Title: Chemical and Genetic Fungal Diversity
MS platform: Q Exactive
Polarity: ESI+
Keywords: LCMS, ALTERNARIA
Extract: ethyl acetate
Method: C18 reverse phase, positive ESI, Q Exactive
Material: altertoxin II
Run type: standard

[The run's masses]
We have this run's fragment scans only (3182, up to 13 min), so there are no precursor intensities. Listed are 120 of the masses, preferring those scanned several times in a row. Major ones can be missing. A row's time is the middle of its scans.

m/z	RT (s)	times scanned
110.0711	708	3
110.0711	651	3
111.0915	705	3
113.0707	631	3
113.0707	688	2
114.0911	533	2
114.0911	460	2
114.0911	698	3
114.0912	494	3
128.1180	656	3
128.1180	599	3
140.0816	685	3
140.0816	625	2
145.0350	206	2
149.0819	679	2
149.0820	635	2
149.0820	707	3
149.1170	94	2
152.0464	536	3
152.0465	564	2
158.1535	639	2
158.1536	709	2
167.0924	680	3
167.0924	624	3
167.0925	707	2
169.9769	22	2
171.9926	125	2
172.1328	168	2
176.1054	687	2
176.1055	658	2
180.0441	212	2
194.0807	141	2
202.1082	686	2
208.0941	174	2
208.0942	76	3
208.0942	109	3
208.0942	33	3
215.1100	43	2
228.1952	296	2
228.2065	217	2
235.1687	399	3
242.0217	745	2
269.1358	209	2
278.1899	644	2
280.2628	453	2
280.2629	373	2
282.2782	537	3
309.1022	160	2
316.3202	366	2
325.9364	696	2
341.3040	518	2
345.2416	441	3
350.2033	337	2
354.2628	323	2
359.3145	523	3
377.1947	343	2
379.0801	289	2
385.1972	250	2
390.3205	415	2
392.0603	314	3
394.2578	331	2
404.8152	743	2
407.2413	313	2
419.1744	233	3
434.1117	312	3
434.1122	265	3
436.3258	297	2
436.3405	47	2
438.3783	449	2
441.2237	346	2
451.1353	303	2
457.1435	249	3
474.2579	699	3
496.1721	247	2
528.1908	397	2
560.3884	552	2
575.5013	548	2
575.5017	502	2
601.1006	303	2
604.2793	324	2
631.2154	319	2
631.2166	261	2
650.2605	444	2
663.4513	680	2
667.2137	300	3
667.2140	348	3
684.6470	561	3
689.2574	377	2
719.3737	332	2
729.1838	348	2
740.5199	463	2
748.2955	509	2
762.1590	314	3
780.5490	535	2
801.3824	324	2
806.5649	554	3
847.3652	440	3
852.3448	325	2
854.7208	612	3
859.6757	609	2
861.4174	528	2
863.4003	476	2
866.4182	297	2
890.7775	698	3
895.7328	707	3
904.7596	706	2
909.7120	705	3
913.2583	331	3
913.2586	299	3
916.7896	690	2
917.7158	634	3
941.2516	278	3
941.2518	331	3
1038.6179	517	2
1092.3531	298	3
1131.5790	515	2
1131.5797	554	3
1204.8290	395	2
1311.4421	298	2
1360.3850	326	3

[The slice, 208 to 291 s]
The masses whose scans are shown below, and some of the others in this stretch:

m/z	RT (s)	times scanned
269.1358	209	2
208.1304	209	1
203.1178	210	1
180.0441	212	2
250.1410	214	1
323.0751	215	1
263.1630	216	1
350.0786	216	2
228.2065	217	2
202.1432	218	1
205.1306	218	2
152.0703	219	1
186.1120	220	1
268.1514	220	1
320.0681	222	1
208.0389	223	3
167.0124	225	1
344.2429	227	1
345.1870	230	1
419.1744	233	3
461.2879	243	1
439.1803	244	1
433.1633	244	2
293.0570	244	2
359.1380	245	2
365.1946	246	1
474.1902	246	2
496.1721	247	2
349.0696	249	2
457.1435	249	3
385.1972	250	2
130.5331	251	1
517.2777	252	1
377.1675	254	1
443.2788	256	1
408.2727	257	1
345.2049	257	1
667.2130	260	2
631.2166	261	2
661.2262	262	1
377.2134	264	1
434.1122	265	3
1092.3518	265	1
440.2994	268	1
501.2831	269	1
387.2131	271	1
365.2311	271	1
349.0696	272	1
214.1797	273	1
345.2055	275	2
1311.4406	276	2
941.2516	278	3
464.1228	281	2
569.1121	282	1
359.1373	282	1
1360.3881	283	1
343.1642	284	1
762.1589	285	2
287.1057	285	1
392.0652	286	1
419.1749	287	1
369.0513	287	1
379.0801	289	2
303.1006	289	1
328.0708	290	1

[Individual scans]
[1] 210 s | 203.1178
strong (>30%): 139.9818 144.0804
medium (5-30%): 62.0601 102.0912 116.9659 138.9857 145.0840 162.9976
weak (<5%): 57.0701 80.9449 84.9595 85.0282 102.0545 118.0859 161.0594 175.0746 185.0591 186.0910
C12H15N2O+; most likely C12H14N2O as [M+H]+. No structure assigned.

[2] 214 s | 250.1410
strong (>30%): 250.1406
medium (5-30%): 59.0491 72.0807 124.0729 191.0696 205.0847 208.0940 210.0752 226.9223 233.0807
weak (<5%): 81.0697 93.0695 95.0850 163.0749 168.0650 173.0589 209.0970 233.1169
The ion is C12H21NNaO3+. This ion alone may not settle the call.
Fragment ions: 59.0491 = C3H7O+; 72.0807 = C4H10N+; 81.0697 = C6H9+; 93.0695 = C7H9+; 95.0850 = C7H11+; 124.0729 = C5H11NNaO+; 163.0749 = C10H11O2+; 208.0940 = C9H15NNaO3+; 250.1406 = precursor

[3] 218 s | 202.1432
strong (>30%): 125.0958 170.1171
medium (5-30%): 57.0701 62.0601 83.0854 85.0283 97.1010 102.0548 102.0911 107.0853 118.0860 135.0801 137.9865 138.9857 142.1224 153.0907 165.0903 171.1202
C10H20NO3+; most likely C10H19NO3 as [M+H]+. No structure assigned. Class: Fatty Acyls.
Candidates for C10H19NO3 [M+H]+, with the chance of each: 0.42 methyl 9-amino-9-oxononanoate, COC(=O)CCCCCCCC(N)=O; 0.03 10-amino-10-oxodecanoic acid, NC(=O)CCCCCCCCC(=O)O; 0.03 8-amino-3,6-dimethyl-8-oxooctanoic acid, CC(CCC(C)CC(=O)O)CC(N)=O; 0.52 other
Fragment ions: 57.0701 = C4H9+; 62.0601 = C2H8NO+; 83.0854 = C6H11+; 85.0283 = C4H5O2+; 97.1010 = C7H13+; 102.0548 = C4H8NO2+; 102.0911 = C5H12NO+; 107.0853 = C8H11+; 118.0860 = C5H12NO2+; 125.0958 = C8H13O+; 135.0801 = C9H11O+; 142.1224 = C8H16NO+; 153.0907 = C9H13O2+; 170.1171 = C9H16NO2+

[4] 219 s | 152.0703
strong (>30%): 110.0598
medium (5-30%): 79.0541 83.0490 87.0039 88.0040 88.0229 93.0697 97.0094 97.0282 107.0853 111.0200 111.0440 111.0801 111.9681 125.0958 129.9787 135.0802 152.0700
C8H10NO2+; most likely C8H9NO2 as [M+H]+. No structure assigned.
Candidates for C8H9NO2 [M+H]+, with the chance of each: 0.31 Acetaminophen, CC(=O)Nc1ccc(O)cc1; 0.08 3-Acetamidophenol, CC(=O)Nc1cccc(O)c1; 0.61 other
Fragment ions: 79.0541 = C6H7+; 83.0490 = C5H7O+; 93.0697 = C7H9+; 97.0282 = C5H5O2+; 110.0598 = C6H8NO+; 111.0440 = C6H7O2+; 152.0700 = precursor

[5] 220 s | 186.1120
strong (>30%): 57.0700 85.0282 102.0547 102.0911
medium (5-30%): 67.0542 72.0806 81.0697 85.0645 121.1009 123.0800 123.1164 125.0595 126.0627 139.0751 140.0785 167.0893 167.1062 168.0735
C9H16NO3+; most likely C9H15NO3 as [M+H]+. No structure assigned.
Candidates for C9H15NO3 [M+H]+, with the chance of each: 0.07 CC(=O)CC(=O)NC(=O)CC(C)C (in silico); 0.06 2-methyl-N-(3-oxobutanoyl)butanamide, CCC(C)C(=O)NC(=O)CC(C)=O; 0.04 N-(3-oxobutanoyl)pentanamide, CCCCC(=O)NC(=O)CC(C)=O; 0.83 other
Fragment ions: 57.0700 = C4H9+; 67.0542 = C5H7+; 72.0806 = C4H10N+; 81.0697 = C6H9+; 85.0282 = C4H5O2+; 85.0645 = C5H9O+; 102.0547 = C4H8NO2+; 102.0911 = C5H12NO+; 123.0800 = C8H11O+; 125.0595 = C7H9O2+; 139.0751 = C8H11O2+

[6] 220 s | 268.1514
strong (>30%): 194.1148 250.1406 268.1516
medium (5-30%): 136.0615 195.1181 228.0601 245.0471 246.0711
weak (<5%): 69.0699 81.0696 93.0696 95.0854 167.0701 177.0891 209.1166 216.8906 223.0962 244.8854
Tentative composition C12H23NNaO4+. This ion alone may not settle the call.
Fragment ions: 81.0696 = C6H9+; 194.1148 = C9H17NNaO2+; 250.1406 = C12H21NNaO3+; 268.1516 = precursor

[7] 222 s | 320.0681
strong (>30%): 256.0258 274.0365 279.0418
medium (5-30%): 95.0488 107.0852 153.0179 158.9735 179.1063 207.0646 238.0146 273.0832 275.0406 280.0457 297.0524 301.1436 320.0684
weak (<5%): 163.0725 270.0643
Fragments with one fitting formula: 107.0852 C8H11+, 95.0488 C6H7O+.

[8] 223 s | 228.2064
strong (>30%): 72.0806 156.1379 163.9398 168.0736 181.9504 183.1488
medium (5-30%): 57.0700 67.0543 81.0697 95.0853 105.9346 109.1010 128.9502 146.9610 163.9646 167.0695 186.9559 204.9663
The ion is C12H26N3O+. A better scan would help confirm this.
Fragment ions: 57.0700 = C4H9+; 67.0543 = C5H7+; 72.0806 = C4H10N+; 81.0697 = C6H9+; 95.0853 = C7H11+; 109.1010 = C8H13+; 156.1379 = C9H18NO+; 183.1488 = C10H19N2O+

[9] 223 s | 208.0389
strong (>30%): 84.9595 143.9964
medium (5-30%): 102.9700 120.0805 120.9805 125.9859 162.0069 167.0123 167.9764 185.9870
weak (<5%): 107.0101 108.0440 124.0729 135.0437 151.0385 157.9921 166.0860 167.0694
Probably not a sample metabolite as such: calcium adduct ion, CaC7H10N3O2+.

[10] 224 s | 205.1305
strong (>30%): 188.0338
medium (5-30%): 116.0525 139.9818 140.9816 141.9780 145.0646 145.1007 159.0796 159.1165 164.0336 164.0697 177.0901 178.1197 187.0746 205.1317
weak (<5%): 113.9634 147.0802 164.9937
Tentative composition C10H18N2NaO+. A better scan would help confirm this. Much of the strong signal is not assigned to this ion.

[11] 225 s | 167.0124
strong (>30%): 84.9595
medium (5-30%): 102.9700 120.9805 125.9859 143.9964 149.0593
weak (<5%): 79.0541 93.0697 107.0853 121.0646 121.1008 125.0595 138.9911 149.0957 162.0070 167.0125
Likely inorganic or metal-containing ion.

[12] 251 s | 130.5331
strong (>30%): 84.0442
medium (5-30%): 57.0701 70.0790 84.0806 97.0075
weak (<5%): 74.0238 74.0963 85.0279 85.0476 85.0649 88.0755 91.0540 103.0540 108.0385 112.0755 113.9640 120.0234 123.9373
Unassigned.

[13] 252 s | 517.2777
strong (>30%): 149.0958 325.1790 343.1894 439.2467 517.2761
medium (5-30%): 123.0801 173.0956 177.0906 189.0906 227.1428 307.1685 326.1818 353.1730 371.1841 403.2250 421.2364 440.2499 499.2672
The ion is C29H41O8+.
Fragment ions: 123.0801 = C8H11O+; 149.0958 = C10H13O+; 173.0956 = C12H13O+; 177.0906 = C11H13O2+; 189.0906 = C12H13O2+; 227.1428 = C16H19O+; 307.1685 = C21H23O2+; 325.1790 = C21H25O3+; 343.1894 = C21H27O4+; 353.1730 = C22H25O4+; 371.1841 = C22H27O5+; 403.2250 = C27H31O3+; 421.2364 = C27H33O4+; 439.2467 = C27H35O5+; 499.2672 = C29H39O7+; 517.2761 = precursor

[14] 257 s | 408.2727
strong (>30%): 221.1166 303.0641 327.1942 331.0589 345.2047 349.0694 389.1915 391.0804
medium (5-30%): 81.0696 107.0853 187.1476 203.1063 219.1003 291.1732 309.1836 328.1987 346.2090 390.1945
C23H38NO5+; most likely C23H34O5 as [M+NH4]+. No structure assigned.
Fragment ions: 81.0696 = C6H9+; 107.0853 = C8H11+; 187.1476 = C14H19+; 203.1063 = C13H15O2+; 219.1003 = C13H15O3+; 221.1166 = C13H17O3+; 291.1732 = C21H23O+; 309.1836 = C21H25O2+; 327.1942 = C21H27O3+; 345.2047 = C21H29O4+

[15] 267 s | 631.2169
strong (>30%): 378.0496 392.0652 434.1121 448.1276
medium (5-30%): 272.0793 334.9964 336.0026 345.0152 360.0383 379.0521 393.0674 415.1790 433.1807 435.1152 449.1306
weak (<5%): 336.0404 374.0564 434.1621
Unknown.

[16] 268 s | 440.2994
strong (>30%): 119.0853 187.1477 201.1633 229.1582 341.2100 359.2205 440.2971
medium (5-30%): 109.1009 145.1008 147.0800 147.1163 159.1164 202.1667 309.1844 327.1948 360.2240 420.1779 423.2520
C24H42NO6+; most likely C24H38O6 as [M+NH4]+. No structure assigned.
Fragment ions: 109.1009 = C8H13+; 119.0853 = C9H11+; 145.1008 = C11H13+; 147.0800 = C10H11O+; 147.1163 = C11H15+; 159.1164 = C12H15+; 187.1477 = C14H19+; 201.1633 = C15H21+; 229.1582 = C16H21O+; 309.1844 = C21H25O2+; 327.1948 = C21H27O3+; 341.2100 = C22H29O3+; 359.2205 = C22H31O4+; 440.2971 = precursor

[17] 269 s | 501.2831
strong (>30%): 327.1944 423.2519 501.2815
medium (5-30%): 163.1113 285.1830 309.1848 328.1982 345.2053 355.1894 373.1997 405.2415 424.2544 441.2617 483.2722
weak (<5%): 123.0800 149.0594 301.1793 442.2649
The ion is C29H41O7+.
Fragment ions: 123.0800 = C8H11O+; 149.0594 = C9H9O2+; 163.1113 = C11H15O+; 301.1793 = C19H25O3+; 309.1848 = C21H25O2+; 327.1944 = C21H27O3+; 345.2053 = C21H29O4+; 355.1894 = C22H27O4+; 373.1997 = C22H29O5+; 405.2415 = C27H33O3+; 423.2519 = C27H35O4+; 441.2617 = C27H37O5+; 483.2722 = C29H39O6+; 501.2815 = precursor

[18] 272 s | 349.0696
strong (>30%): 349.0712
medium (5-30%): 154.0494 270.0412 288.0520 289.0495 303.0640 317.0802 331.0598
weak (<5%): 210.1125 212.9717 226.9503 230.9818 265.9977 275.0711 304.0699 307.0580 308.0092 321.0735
The ion is C20H13O6+.

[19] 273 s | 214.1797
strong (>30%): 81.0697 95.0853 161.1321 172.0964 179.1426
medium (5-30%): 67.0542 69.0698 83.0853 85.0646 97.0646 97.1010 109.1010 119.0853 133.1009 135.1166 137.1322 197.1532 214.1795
The ion is C12H24NO2+.
Fragment ions: 67.0542 = C5H7+; 69.0698 = C5H9+; 81.0697 = C6H9+; 83.0853 = C6H11+; 85.0646 = C5H9O+; 95.0853 = C7H11+; 97.0646 = C6H9O+; 97.1010 = C7H13+; 109.1010 = C8H13+; 119.0853 = C9H11+; 133.1009 = C10H13+; 135.1166 = C10H15+; 137.1322 = C10H17+; 161.1321 = C12H17+; 179.1426 = C12H19O+; 197.1532 = C12H21O2+; 214.1795 = precursor

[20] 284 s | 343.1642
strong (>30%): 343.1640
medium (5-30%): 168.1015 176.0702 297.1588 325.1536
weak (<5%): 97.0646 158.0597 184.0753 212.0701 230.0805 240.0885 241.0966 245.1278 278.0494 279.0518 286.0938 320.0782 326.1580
C19H23N2O4+; most likely C19H22N2O4 as [M+H]+. No structure assigned.
Fragment ions: 97.0646 = C6H9O+; 158.0597 = C10H8NO+; 168.1015 = C9H14NO2+; 176.0702 = C10H10NO2+; 184.0753 = C12H10NO+; 212.0701 = C13H10NO2+; 230.0805 = C13H12NO3+; 241.0966 = C14H13N2O2+; 245.1278 = C14H17N2O2+; 286.0938 = C15H14N2O4+•; 297.1588 = C18H21N2O2+; 325.1536 = C19H21N2O3+; 343.1640 = precursor

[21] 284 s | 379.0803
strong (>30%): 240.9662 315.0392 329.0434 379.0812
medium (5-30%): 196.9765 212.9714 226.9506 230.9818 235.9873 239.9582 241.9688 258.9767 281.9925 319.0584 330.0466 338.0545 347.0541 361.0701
Tentative composition C21H15O7+. A better scan would help confirm this. Much of the strong signal is not assigned to this ion.

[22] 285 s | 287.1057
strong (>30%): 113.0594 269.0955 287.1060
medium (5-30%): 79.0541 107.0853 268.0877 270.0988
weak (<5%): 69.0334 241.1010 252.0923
The ion is C20H15O2+.
Fragment ions: 79.0541 = C6H7+; 269.0955 = C20H13O+; 287.1060 = precursor

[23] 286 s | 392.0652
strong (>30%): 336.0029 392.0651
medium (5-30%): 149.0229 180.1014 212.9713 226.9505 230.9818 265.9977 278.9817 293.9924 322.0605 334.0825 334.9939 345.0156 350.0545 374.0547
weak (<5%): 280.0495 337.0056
Neutral losses: H2O to 374.0547, C2H2O to 350.0545, C4H8 to 336.0029. Tentative formulas, best first: C14H20NO8P2+ 0.63. The first would be C14H19NO8P2 as [M+H]+. If C14H20NO8P2+: assigned ions: 374.0547 C14H18NO7P2+, 350.0545 C12H18NO7P2+, 336.0029 C10H12NO8P2+, 322.0605 C11H18NO6P2+, 293.9924 C8H10NO7P2+, 280.0495 C9H16NO5P2+, 278.9817 C8H9O7P2+, 265.9977 C7H10NO6P2+, 230.9818 C4H9O7P2+, 226.9505 C4H5O7P2+, 212.9713 C4H7O6P2+, 180.1014 C10H14NO2+, 149.0229 C8H5O3+.

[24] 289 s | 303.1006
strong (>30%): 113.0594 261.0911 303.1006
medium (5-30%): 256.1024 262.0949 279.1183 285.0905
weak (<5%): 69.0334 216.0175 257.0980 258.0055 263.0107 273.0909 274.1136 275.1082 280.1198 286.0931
C20H15O3+; most likely C20H14O3 as [M+H]+. No structure assigned.

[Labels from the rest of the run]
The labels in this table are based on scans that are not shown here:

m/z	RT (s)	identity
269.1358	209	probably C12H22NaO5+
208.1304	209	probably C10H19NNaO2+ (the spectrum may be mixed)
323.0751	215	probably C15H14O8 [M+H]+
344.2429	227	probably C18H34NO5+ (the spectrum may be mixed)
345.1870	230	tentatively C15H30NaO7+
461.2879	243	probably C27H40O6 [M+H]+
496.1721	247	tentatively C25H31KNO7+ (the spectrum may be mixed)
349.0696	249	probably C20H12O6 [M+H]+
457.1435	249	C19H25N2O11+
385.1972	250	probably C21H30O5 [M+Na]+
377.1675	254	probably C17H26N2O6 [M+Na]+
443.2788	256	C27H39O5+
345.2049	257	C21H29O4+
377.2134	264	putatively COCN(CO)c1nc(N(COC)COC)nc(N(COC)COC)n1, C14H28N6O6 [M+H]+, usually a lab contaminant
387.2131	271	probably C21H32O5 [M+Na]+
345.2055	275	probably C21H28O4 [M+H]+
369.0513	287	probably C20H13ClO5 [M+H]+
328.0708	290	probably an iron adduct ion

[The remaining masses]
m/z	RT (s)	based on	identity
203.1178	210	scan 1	probably C12H14N2O [M+H]+
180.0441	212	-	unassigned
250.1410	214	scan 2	probably C12H21NNaO3+
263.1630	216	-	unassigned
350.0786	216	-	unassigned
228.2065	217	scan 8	probably C12H26N3O+
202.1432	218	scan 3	probably C10H19NO3 [M+H]+
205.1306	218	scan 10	tentatively C10H18N2NaO+ (the spectrum may be mixed)
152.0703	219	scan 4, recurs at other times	probably C8H9NO2 [M+H]+ (perhaps background, or a peak's tail)
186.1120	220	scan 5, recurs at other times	probably C9H15NO3 [M+H]+ (perhaps background, or a peak's tail)
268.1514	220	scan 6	tentatively C12H23NNaO4+
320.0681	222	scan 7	unassigned
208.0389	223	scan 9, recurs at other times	probably a calcium adduct ion (perhaps background, or a peak's tail)
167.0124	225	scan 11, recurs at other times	probably an inorganic or metal-containing ion (perhaps background, or a peak's tail)
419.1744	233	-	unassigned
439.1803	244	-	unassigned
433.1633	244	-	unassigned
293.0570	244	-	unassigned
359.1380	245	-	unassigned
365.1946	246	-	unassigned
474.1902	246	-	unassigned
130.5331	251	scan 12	unassigned
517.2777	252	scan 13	C29H41O8+
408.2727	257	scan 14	probably C23H34O5 [M+NH4]+
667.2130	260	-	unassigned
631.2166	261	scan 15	unassigned
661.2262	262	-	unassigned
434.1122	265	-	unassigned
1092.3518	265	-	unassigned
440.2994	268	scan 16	probably C24H38O6 [M+NH4]+
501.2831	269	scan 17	C29H41O7+
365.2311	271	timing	probably [M+H]+ of the molecule that gives 387.2131 (C21H32O5)
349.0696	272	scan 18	probably C20H13O6+
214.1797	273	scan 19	C12H24NO2+
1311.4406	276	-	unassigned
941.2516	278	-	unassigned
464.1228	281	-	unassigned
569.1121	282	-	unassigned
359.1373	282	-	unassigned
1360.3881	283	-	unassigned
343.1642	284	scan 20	probably C19H22N2O4 [M+H]+
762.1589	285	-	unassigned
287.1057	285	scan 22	C20H15O2+
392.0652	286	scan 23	unassigned
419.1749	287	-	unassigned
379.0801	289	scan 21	tentatively C21H15O7+ (the spectrum may be mixed)
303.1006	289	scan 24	probably C20H14O3 [M+H]+

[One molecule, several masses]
- At 271 s, 2 masses probably come from one molecule, C21H32O5: 387.2131 [M+Na]+ and 365.2311 [M+H]+.